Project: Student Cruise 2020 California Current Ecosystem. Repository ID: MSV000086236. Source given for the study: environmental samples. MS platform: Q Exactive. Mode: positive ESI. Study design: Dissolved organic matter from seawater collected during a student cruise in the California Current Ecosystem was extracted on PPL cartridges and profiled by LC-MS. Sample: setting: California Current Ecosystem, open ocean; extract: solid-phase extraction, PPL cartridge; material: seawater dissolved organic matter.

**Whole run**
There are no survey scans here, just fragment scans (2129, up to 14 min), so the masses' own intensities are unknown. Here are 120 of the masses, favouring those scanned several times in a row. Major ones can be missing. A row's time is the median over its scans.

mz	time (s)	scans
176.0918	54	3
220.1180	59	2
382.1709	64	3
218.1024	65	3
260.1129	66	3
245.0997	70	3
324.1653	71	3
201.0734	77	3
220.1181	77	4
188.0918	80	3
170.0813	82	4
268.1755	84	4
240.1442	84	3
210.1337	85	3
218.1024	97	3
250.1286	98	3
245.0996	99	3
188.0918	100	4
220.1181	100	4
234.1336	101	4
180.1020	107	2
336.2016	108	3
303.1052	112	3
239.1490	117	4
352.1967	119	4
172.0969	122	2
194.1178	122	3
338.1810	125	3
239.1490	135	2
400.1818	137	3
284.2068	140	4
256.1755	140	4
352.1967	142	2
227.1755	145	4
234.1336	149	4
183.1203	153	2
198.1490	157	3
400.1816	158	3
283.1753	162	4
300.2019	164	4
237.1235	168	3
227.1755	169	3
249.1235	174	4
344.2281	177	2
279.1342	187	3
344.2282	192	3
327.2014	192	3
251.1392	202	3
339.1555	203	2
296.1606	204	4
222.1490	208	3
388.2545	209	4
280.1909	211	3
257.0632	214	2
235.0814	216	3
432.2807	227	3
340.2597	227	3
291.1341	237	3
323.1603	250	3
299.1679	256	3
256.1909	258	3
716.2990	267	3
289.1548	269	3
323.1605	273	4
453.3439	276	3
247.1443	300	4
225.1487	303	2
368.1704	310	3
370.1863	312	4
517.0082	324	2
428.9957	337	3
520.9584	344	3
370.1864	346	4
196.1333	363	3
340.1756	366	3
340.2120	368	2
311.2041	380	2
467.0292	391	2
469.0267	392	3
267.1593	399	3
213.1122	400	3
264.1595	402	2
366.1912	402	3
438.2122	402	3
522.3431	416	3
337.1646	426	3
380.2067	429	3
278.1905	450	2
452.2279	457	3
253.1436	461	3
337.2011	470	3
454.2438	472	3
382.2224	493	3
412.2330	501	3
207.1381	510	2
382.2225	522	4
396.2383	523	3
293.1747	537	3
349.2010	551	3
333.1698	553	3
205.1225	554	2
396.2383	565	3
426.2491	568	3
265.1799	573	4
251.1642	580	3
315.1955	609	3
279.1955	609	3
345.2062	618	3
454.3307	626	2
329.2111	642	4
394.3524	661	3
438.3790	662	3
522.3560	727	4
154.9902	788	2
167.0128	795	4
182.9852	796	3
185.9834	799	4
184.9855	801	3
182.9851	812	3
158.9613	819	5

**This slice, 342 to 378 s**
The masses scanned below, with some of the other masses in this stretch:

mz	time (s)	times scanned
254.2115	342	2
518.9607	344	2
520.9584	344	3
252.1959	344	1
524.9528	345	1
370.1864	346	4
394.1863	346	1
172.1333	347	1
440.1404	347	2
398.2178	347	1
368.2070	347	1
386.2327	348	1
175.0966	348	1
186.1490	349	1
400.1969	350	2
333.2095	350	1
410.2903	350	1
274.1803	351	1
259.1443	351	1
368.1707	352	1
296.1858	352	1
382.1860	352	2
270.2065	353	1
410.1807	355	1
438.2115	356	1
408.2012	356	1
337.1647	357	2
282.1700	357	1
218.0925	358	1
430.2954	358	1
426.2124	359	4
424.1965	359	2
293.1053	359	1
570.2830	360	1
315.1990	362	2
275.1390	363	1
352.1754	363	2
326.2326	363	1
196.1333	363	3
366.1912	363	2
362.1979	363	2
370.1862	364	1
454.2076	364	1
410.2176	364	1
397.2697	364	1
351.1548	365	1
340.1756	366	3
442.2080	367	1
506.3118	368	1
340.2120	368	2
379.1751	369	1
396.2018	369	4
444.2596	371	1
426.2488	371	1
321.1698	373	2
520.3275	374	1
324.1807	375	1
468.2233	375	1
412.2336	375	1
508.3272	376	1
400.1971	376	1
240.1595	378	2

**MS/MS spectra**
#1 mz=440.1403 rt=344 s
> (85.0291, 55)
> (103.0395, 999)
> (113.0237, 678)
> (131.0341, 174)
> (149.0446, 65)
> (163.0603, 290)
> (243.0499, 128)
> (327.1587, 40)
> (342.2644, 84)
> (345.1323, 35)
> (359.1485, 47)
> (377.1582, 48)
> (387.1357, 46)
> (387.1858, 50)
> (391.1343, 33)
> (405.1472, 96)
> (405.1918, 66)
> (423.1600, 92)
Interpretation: Likely formula C16H22O13 ([M+NH4]+, ion C16H26NO13+). Estimated probability 0.89.
Fragment ions: 85.0291 C4H5O2+; 103.0395 C4H7O3+; 113.0237 C5H5O3+; 131.0341 C5H7O4+; 149.0446 C5H9O5+; 163.0603 C6H11O5+; 243.0499 C10H11O7+

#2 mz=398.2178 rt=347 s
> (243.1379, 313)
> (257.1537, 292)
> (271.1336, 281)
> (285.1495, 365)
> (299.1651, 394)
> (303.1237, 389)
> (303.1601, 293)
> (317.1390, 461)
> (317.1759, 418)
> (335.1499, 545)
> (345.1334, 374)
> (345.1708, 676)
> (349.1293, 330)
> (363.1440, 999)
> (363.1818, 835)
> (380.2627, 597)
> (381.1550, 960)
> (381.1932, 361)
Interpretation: Likely formula C20H28O7 ([M+NH4]+, ion C20H32NO7+). Estimated probability 0.97.
Fragment ions: 257.1537 C17H21O2+; 271.1336 C17H19O3+; 285.1495 C18H21O3+; 299.1651 C19H23O3+; 303.1237 C17H19O5+; 303.1601 C18H23O4+; 317.1390 C18H21O5+; 317.1759 C19H25O4+; 335.1499 C18H23O6+; 345.1708 C20H25O5+ loss of 2 H2O + NH3; 363.1818 C20H27O6+ loss of H2O + NH3; 381.1932 C20H29O7+ loss of NH3

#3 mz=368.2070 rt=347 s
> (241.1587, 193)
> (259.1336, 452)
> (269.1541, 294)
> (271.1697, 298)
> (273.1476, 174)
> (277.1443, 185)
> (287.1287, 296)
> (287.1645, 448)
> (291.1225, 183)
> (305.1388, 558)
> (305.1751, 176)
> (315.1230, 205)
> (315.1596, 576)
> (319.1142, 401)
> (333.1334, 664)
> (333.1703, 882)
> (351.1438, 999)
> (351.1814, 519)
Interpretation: Likely formula C19H26O6 ([M+NH4]+, ion C19H30NO6+). Estimated probability 0.98.
Fragment ions: 241.1587 C17H21O+; 259.1336 C16H19O3+; 269.1541 C18H21O2+; 271.1697 C18H23O2+; 277.1443 C16H21O4+ loss of C3H9NO2; 287.1287 C17H19O4+; 287.1645 C18H23O3+; 305.1388 C17H21O5+; 305.1751 C18H25O4+ loss of CH5NO2; 315.1596 C19H23O4+ loss of 2 H2O + NH3; 333.1703 C19H25O5+ loss of H2O + NH3; 351.1814 C19H27O6+ loss of NH3

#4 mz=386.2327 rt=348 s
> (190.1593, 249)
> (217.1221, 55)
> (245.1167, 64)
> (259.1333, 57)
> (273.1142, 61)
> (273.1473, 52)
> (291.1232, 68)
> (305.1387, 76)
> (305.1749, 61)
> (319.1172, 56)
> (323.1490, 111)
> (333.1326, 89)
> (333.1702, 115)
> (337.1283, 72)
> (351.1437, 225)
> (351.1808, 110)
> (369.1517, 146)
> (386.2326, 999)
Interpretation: Best ion formula, uncertain: C23H32NO4+.

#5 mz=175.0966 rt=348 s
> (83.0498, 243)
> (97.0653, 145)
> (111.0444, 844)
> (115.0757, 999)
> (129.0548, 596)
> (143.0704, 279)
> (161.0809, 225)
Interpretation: Likely Dimethyl adipate, COC(=O)CCCCC(=O)OC (C8H14O4, [M+H]+). Estimated probability 0.75. Class: Fatty Acyls.
Ranked candidates for C8H14O4 [M+H]+: Dimethyl adipate, COC(=O)CCCCC(=O)OC (75%); something else (25%)
Fragment ions: 83.0498 C5H7O+ loss of C3H8O3; 97.0653 C6H9O+ loss of C2H6O3; 111.0444 C6H7O2+; 115.0757 C6H11O2+ loss of C2H4O2; 129.0548 C6H9O3+ loss of C2H6O; 143.0704 C7H11O3+ loss of CH4O; 161.0809 C7H13O4+ loss of CH2

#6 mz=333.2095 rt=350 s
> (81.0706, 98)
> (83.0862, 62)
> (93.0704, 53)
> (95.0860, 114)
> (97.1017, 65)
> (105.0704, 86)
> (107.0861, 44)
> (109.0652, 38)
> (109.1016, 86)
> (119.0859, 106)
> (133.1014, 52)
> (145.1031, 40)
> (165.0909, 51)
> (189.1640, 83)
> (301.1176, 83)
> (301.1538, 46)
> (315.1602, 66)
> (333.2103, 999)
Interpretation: Low-mass fragments fit 119.0859 C9H11+, 109.1016 C8H13+, 109.0652 C7H9O+, 107.0861 C8H11+, 105.0704 C8H9+, 97.1017 C7H13+, 95.0860 C7H11+, 93.0704 C7H9+, 83.0862 C6H11+, 81.0706 C6H9+. Candidate ion formulas, none certain: C17H33O4S+, score 0.27; C20H30ClN2+, score 0.11.

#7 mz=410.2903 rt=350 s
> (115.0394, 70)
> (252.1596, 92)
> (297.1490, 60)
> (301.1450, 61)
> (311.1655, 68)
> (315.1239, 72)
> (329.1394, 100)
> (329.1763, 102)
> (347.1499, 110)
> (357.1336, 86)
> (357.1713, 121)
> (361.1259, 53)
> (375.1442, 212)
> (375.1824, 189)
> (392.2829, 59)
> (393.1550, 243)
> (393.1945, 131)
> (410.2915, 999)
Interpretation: Low-mass fragments fit 115.0394 C5H7O3+.

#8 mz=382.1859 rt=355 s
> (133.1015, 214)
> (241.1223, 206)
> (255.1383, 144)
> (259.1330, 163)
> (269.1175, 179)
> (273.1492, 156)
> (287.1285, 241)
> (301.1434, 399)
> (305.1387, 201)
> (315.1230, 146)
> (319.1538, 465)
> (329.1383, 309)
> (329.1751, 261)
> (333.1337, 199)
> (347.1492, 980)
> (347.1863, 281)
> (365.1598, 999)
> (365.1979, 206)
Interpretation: Likely formula C19H24O7 ([M+NH4]+, ion C19H28NO7+). Estimated probability 0.94.
Fragment ions: 241.1223 C16H17O2+; 255.1383 C17H19O2+; 259.1330 C16H19O3+; 269.1175 C17H17O3+; 273.1492 C17H21O3+; 287.1285 C17H19O4+; 301.1434 C18H21O4+; 305.1387 C17H21O5+ loss of C2H7NO2; 315.1230 C18H19O5+; 333.1337 C18H21O6+; 347.1492 C19H23O6+ loss of H2O + NH3; 365.1598 C19H25O7+ loss of NH3

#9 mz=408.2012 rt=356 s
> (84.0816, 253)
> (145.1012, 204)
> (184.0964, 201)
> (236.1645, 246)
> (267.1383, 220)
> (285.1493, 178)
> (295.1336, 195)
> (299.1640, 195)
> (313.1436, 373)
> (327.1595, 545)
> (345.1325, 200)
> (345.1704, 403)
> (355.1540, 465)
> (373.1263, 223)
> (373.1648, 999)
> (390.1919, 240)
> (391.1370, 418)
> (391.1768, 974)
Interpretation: Neutral losses: NH3 to 391.1768, H2O to 390.1919, H2O + NH3 to 373.1648. Candidate ion formulas, none certain: C21H30NO7+, score 0.81. Under C21H30NO7+: assigned product ions: 391.1768 C21H27O7+, 390.1919 C21H28NO6+, 373.1648 C21H25O6+, 355.1540 C21H23O5+, 345.1704 C20H25O5+, 327.1595 C20H23O4+, 313.1436 C19H21O4+, 295.1336 C19H19O3+, 285.1493 C18H21O3+, 267.1383 C18H19O2+, 236.1645 C14H22NO2+.

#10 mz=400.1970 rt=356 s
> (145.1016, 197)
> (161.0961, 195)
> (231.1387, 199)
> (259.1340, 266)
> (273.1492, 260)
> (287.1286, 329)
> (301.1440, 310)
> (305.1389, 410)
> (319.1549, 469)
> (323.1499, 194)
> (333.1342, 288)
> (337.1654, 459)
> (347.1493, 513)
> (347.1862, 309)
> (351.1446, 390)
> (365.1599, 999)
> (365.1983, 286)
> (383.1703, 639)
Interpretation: Likely formula C19H26O8 ([M+NH4]+, ion C19H30NO8+). Estimated probability 0.93.
Fragment ions: 161.0961 C11H13O+; 231.1387 C15H19O2+; 259.1340 C16H19O3+; 273.1492 C17H21O3+; 287.1286 C17H19O4+; 301.1440 C18H21O4+; 305.1389 C17H21O5+; 319.1549 C18H23O5+; 323.1499 C17H23O6+ loss of C2H7NO2; 333.1342 C18H21O6+; 337.1654 C18H25O6+ loss of CH5NO2; 347.1493 C19H23O6+ loss of 2 H2O + NH3; 351.1446 C18H23O7+; 365.1599 C19H25O7+ loss of H2O + NH3; 383.1703 C19H27O8+ loss of NH3

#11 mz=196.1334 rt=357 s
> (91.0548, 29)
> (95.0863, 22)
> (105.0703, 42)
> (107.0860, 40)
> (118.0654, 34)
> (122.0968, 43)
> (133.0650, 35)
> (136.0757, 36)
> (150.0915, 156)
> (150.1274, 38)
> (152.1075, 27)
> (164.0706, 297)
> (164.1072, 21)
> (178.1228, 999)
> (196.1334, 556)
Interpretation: Level 3: related to the [M+H]+ ion of Dimetofrine, CNCC(O)c1cc(OC)c(O)c(OC)c1, with -O2 (-31.9898 Da). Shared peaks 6, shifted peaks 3. Likely C11H17NO2, observed as [M+H]+. The formula is firmer than the structure.
Fragment ions: 91.0548 C7H7+; 105.0703 C8H9+ loss of C3H9NO2; 118.0654 C8H8N+; 136.0757 C8H10NO+ loss of C3H8O; 150.0915 C9H12NO+ loss of C2H6O; 178.1228 C11H16NO+ loss of H2O; 196.1334 C11H18NO2+ (precursor)

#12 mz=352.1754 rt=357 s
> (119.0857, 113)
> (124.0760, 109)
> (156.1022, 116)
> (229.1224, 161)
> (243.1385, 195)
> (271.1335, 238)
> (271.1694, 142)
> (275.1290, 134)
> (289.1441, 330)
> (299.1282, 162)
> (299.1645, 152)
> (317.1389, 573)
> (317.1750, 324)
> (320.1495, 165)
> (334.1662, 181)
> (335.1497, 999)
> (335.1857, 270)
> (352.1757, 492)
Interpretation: The ion is C18H26NO6+. Estimated probability 1.00.
Fragment ions: 119.0857 C9H11+; 156.1022 C8H14NO2+; 229.1224 C15H17O2+; 243.1385 C16H19O2+; 271.1335 C17H19O3+; 275.1290 C16H19O4+ loss of C2H7NO2; 289.1441 C17H21O4+ loss of CH5NO2; 299.1282 C18H19O4+ loss of 2 H2O + NH3; 317.1389 C18H21O5+ loss of H2O + NH3; 320.1495 C17H22NO5+ loss of CH4O; 334.1662 C18H24NO5+ loss of H2O; 335.1497 C18H23O6+ loss of NH3; 352.1757 C18H26NO6+ (precursor)

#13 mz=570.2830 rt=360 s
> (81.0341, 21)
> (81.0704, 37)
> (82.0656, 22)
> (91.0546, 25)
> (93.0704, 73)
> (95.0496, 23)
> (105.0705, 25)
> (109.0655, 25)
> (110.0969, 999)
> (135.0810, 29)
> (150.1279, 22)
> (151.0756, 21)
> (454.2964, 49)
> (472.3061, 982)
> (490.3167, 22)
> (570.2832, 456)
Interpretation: Neutral losses: H3PO4 to 472.3061. Candidate ion formulas, none certain: C28H45NO9P+, score 0.51. If right, neutral C28H44NO9P, [M+H]+. Under C28H45NO9P+: assigned product ions: 472.3061 C28H42NO5+, 110.0969 C7H12N+, 93.0704 C7H9+.

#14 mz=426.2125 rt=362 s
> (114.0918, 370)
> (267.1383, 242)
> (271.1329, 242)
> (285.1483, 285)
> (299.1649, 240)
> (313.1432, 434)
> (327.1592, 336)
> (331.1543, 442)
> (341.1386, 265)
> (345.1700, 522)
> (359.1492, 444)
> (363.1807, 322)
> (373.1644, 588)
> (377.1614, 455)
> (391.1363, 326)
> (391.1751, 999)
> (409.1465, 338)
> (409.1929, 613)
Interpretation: The ion is C21H32NO8+. Estimated probability 1.00.
Fragment ions: 267.1383 C18H19O2+; 299.1649 C19H23O3+; 327.1592 C20H23O4+; 331.1543 C19H23O5+; 341.1386 C20H21O5+; 345.1700 C20H25O5+; 359.1492 C20H23O6+; 363.1807 C20H27O6+ loss of CH5NO2; 377.1614 C20H25O7+; 391.1751 C21H27O7+ loss of H2O + NH3

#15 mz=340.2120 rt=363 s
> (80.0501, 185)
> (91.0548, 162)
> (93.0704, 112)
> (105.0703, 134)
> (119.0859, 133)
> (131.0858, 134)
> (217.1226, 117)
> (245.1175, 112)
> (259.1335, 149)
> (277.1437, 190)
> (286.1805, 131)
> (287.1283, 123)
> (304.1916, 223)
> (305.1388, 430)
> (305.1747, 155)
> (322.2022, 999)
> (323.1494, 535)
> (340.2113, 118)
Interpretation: The ion is C18H30NO5+. Estimated probability 0.99.
Fragment ions: 80.0501 C5H6N+; 91.0548 C7H7+; 93.0704 C7H9+; 105.0703 C8H9+; 119.0859 C9H11+; 131.0858 C10H11+; 245.1175 C15H17O3+; 259.1335 C16H19O3+; 277.1437 C16H21O4+; 286.1805 C18H24NO2+ loss of 3 H2O; 304.1916 C18H26NO3+ loss of 2 H2O; 305.1747 C18H25O4+ loss of H2O + NH3; 322.2022 C18H28NO4+ loss of H2O; 340.2113 C18H30NO5+ (precursor)

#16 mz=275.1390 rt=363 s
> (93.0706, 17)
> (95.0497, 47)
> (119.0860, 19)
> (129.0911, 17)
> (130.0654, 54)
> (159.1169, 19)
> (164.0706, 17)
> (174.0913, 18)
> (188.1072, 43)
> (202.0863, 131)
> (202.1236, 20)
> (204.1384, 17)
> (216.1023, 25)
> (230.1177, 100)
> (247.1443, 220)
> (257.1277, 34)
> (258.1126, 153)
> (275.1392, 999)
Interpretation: Likely formula C15H18N2O3 ([M+H]+, ion C15H19N2O3+). Estimated probability 0.85.
Fragment ions: 93.0706 C7H9+; 95.0497 C6H7O+; 119.0860 C9H11+; 129.0911 C7H13O2+; 130.0654 C9H8N+; 159.1169 C12H15+; 164.0706 C9H10NO2+; 174.0913 C11H12NO+; 188.1072 C12H14NO+ loss of C3H5NO2; 202.0863 C12H12NO2+ loss of C3H7NO; 202.1236 C13H16NO+ loss of C2H3NO2; 204.1384 C13H18NO+ loss of C2HNO2; 216.1023 C13H14NO2+ loss of C2H5NO; 230.1177 C14H16NO2+ loss of CH3NO; 247.1443 C14H19N2O2+ loss of CO; 258.1126 C15H16NO3+ loss of NH3; 275.1392 C15H19N2O3+ (precursor)

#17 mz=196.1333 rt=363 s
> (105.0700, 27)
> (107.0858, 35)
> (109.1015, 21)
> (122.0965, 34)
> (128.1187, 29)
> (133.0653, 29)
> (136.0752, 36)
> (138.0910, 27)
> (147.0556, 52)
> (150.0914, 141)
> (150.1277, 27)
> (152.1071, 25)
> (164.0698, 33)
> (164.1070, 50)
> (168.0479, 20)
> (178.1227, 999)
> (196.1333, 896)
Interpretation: The ion is C11H18NO2+. Estimated probability 1.00.
Fragment ions: 150.0914 C9H12NO+ loss of C2H6O; 164.1070 C10H14NO+ loss of CH4O; 178.1227 C11H16NO+ loss of H2O; 196.1333 C11H18NO2+ (precursor)

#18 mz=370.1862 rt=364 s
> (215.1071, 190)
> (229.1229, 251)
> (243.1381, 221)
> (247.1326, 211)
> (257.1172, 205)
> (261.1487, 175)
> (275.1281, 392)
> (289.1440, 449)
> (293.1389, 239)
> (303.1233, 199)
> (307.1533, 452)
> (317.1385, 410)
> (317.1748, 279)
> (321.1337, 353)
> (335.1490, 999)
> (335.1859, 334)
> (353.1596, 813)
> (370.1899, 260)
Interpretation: Likely formula C18H24O7 ([M+NH4]+, ion C18H28NO7+). Estimated probability 0.98.
Fragment ions: 229.1229 C15H17O2+; 243.1381 C16H19O2+; 257.1172 C16H17O3+; 261.1487 C16H21O3+; 275.1281 C16H19O4+; 289.1440 C17H21O4+; 293.1389 C16H21O5+ loss of C2H7NO2; 303.1233 C17H19O5+; 317.1385 C18H21O5+ loss of 2 H2O + NH3; 321.1337 C17H21O6+; 335.1490 C18H23O6+ loss of H2O + NH3; 353.1596 C18H25O7+ loss of NH3; 370.1899 C18H28NO7+ (precursor)

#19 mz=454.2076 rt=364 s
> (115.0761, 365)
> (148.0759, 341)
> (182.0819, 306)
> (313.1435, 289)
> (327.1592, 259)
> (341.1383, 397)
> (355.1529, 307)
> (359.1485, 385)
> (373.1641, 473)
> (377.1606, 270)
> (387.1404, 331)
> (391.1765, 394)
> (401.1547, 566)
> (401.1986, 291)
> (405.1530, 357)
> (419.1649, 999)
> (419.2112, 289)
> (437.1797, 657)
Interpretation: The ion is C22H32NO9+. Estimated probability 1.00.
Fragment ions: 115.0761 C6H11O2+; 182.0819 C9H12NO3+; 313.1435 C19H21O4+; 327.1592 C20H23O4+; 377.1606 C20H25O7+ loss of C2H7NO2; 391.1765 C21H27O7+ loss of CH5NO2

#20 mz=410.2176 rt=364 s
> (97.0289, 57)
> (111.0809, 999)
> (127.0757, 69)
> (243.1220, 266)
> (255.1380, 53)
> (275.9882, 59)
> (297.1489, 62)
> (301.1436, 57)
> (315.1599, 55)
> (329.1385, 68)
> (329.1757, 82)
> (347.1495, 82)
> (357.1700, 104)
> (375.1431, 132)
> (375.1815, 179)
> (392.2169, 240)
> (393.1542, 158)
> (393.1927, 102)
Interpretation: Likely formula C21H28O7 ([M+NH4]+, ion C21H32NO7+). Estimated probability 0.98.
Fragment ions: 97.0289 C5H5O2+; 111.0809 C7H11O+; 127.0757 C7H11O2+; 297.1489 C19H21O3+; 301.1436 C18H21O4+; 315.1599 C19H23O4+; 329.1385 C19H21O5+; 329.1757 C20H25O4+; 347.1495 C19H23O6+; 357.1700 C21H25O5+ loss of 2 H2O + NH3; 375.1815 C21H27O6+ loss of H2O + NH3; 393.1927 C21H29O7+ loss of NH3

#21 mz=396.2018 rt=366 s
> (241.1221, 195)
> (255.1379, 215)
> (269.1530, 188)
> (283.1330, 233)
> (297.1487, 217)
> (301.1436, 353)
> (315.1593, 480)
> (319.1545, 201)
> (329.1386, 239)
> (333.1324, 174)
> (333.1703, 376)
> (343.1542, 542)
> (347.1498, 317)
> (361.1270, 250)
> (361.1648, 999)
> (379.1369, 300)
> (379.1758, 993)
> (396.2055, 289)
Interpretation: Likely formula C20H26O7 ([M+NH4]+, ion C20H30NO7+). Estimated probability 0.98.
Fragment ions: 255.1379 C17H19O2+; 283.1330 C18H19O3+; 297.1487 C19H21O3+; 301.1436 C18H21O4+; 315.1593 C19H23O4+; 319.1545 C18H23O5+ loss of C2H7NO2; 329.1386 C19H21O5+; 333.1703 C19H25O5+ loss of CH5NO2; 343.1542 C20H23O5+ loss of 2 H2O + NH3; 347.1498 C19H23O6+; 361.1648 C20H25O6+ loss of H2O + NH3; 379.1758 C20H27O7+ loss of NH3; 396.2055 C20H30NO7+ (precursor)

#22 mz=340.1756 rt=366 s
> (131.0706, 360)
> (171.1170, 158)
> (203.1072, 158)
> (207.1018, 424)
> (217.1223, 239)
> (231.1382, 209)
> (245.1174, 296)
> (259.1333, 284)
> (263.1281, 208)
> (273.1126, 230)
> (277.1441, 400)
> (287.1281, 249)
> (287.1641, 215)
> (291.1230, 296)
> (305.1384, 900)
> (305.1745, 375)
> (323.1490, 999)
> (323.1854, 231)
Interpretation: Likely formula C17H22O6 ([M+NH4]+, ion C17H26NO6+). Estimated probability 0.95.
Fragment ions: 131.0706 C6H11O3+; 171.1170 C13H15+; 203.1072 C13H15O2+; 207.1018 C12H15O3+; 217.1223 C14H17O2+; 231.1382 C15H19O2+; 245.1174 C15H17O3+; 259.1333 C16H19O3+; 263.1281 C15H19O4+ loss of C2H7NO2; 273.1126 C16H17O4+; 277.1441 C16H21O4+ loss of CH5NO2; 287.1281 C17H19O4+ loss of 2 H2O + NH3; 291.1230 C16H19O5+; 305.1384 C17H21O5+ loss of H2O + NH3; 323.1490 C17H23O6+ loss of NH3

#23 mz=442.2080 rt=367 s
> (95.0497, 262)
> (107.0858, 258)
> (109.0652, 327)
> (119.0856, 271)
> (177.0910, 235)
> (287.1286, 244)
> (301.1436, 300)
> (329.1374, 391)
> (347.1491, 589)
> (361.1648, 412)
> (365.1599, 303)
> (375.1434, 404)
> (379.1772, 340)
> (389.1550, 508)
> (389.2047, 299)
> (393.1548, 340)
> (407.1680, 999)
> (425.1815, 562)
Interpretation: The ion is C21H32NO9+. Estimated probability 1.00.
Fragment ions: 95.0497 C6H7O+; 107.0858 C8H11+; 109.0652 C7H9O+; 119.0856 C9H11+; 177.0910 C11H13O2+; 301.1436 C18H21O4+; 347.1491 C19H23O6+; 361.1648 C20H25O6+; 365.1599 C19H25O7+ loss of C2H7NO2; 379.1772 C20H27O7+ loss of CH5NO2; 389.2047 C18H31NO8+•; 393.1548 C20H25O8+; 425.1815 C21H29O9+ loss of NH3

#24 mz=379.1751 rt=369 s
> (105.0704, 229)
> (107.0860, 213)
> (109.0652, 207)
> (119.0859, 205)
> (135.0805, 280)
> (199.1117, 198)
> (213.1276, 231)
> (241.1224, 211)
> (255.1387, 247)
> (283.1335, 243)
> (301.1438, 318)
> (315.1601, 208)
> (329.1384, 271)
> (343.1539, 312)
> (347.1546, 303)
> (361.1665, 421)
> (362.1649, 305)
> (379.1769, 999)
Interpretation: Likely formula C20H26O7 ([M+H]+, ion C20H27O7+). Estimated probability 0.83.
Fragment ions: 105.0704 C8H9+; 107.0860 C8H11+; 109.0652 C7H9O+; 119.0859 C9H11+; 135.0805 C9H11O+; 199.1117 C14H15O+; 213.1276 C15H17O+; 241.1224 C16H17O2+; 255.1387 C17H19O2+; 283.1335 C18H19O3+; 301.1438 C18H21O4+ loss of C2H6O3; 315.1601 C19H23O4+ loss of CH2O2 + H2O; 329.1384 C19H21O5+; 361.1665 C20H25O6+ loss of H2O; 379.1769 C20H27O7+ (precursor)

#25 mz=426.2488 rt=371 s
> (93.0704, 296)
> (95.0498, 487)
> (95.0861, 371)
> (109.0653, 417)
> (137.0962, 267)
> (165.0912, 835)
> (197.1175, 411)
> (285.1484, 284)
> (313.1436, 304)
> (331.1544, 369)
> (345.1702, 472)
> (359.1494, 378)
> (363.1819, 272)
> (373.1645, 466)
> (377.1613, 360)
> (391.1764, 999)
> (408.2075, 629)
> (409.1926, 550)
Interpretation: The ion is C22H36NO7+. This ion alone may not settle the call. Estimated probability 0.97.
Fragment ions: 93.0704 C7H9+; 95.0498 C6H7O+; 95.0861 C7H11+; 109.0653 C7H9O+; 137.0962 C9H13O+; 165.0912 C10H13O2+; 197.1175 C11H17O3+; 313.1436 C19H21O4+; 331.1544 C19H23O5+; 345.1702 C20H25O5+; 363.1819 C20H27O6+

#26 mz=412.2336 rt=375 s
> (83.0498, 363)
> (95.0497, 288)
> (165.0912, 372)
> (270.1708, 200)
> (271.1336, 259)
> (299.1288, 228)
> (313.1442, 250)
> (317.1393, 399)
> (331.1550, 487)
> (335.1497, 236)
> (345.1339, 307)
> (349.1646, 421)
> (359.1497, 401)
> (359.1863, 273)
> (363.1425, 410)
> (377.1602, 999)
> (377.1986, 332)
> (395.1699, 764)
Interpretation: Neutral losses: H2O + NH3 to 377.1986. Low-mass fragments fit 95.0497 C6H7O+, 83.0498 C5H7O+.

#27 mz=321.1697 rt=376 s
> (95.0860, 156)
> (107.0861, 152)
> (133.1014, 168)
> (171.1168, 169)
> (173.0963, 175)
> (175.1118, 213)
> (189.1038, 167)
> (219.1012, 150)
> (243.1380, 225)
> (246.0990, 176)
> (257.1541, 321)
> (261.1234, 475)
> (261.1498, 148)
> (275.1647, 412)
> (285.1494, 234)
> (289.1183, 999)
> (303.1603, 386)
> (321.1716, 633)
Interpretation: The ion is C18H25O5+. Estimated probability 0.96.
Fragment ions: 95.0860 C7H11+; 107.0861 C8H11+; 171.1168 C13H15+; 173.0963 C12H13O+; 175.1118 C12H15O+; 243.1380 C16H19O2+ loss of C2H6O3; 257.1541 C17H21O2+ loss of CH2O2 + H2O; 261.1498 C16H21O3+ loss of C2H4O2; 275.1647 C17H23O3+ loss of CH2O2; 285.1494 C18H21O3+ loss of 2 H2O; 303.1603 C18H23O4+ loss of H2O; 321.1716 C18H25O5+ (precursor)

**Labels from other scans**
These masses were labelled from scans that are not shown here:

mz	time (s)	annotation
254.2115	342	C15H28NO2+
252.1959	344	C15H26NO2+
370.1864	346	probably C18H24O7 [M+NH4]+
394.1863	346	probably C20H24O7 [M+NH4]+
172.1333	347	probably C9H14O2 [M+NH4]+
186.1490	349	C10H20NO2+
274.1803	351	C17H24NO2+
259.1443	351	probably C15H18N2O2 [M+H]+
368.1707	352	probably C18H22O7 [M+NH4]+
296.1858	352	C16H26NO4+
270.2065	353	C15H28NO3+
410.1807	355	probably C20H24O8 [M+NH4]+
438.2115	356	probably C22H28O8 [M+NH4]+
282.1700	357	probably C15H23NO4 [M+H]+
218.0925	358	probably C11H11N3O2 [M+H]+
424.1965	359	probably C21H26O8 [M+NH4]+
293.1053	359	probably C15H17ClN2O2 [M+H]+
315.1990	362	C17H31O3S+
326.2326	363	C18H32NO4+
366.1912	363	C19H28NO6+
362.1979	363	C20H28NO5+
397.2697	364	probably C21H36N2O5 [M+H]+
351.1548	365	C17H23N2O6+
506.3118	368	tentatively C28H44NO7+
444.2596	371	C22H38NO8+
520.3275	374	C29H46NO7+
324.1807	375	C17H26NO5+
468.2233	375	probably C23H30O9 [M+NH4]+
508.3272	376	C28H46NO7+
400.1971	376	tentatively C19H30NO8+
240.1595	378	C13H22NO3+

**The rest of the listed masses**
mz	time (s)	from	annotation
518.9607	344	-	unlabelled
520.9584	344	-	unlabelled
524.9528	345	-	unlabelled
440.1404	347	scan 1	probably C16H22O13 [M+NH4]+
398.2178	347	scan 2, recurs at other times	probably C20H28O7 [M+NH4]+ (perhaps background, or a peak's tail)
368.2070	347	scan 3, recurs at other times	probably C19H26O6 [M+NH4]+ (perhaps background, or a peak's tail)
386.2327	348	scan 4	tentatively C23H32NO4+
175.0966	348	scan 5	likely Dimethyl adipate, C8H14O4 [M+H]+, usually a lab contaminant
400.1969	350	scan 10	probably C19H26O8 [M+NH4]+
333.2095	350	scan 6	unlabelled
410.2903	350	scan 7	unlabelled
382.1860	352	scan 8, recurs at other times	probably C19H24O7 [M+NH4]+ (perhaps background, or a peak's tail)
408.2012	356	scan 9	unlabelled
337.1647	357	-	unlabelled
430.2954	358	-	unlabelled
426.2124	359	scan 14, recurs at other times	C21H32NO8+ (perhaps background, or a peak's tail)
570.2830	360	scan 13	unlabelled
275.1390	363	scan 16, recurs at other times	probably C15H18N2O3 [M+H]+ (perhaps background, or a peak's tail)
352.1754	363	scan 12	C18H26NO6+
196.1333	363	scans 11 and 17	probably C11H17NO2 [M+H]+
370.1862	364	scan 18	probably C18H24O7 [M+NH4]+
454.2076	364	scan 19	C22H32NO9+
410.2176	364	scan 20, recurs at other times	probably C21H28O7 [M+NH4]+ (perhaps background, or a peak's tail)
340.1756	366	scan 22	probably C17H22O6 [M+NH4]+
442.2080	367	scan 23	C21H32NO9+
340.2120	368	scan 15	C18H30NO5+
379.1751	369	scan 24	probably C20H26O7 [M+H]+
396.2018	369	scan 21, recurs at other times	probably C20H26O7 [M+NH4]+ (perhaps background, or a peak's tail)
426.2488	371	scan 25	probably C22H36NO7+
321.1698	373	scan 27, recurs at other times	C18H25O5+ (perhaps background, or a peak's tail)
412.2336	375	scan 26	unlabelled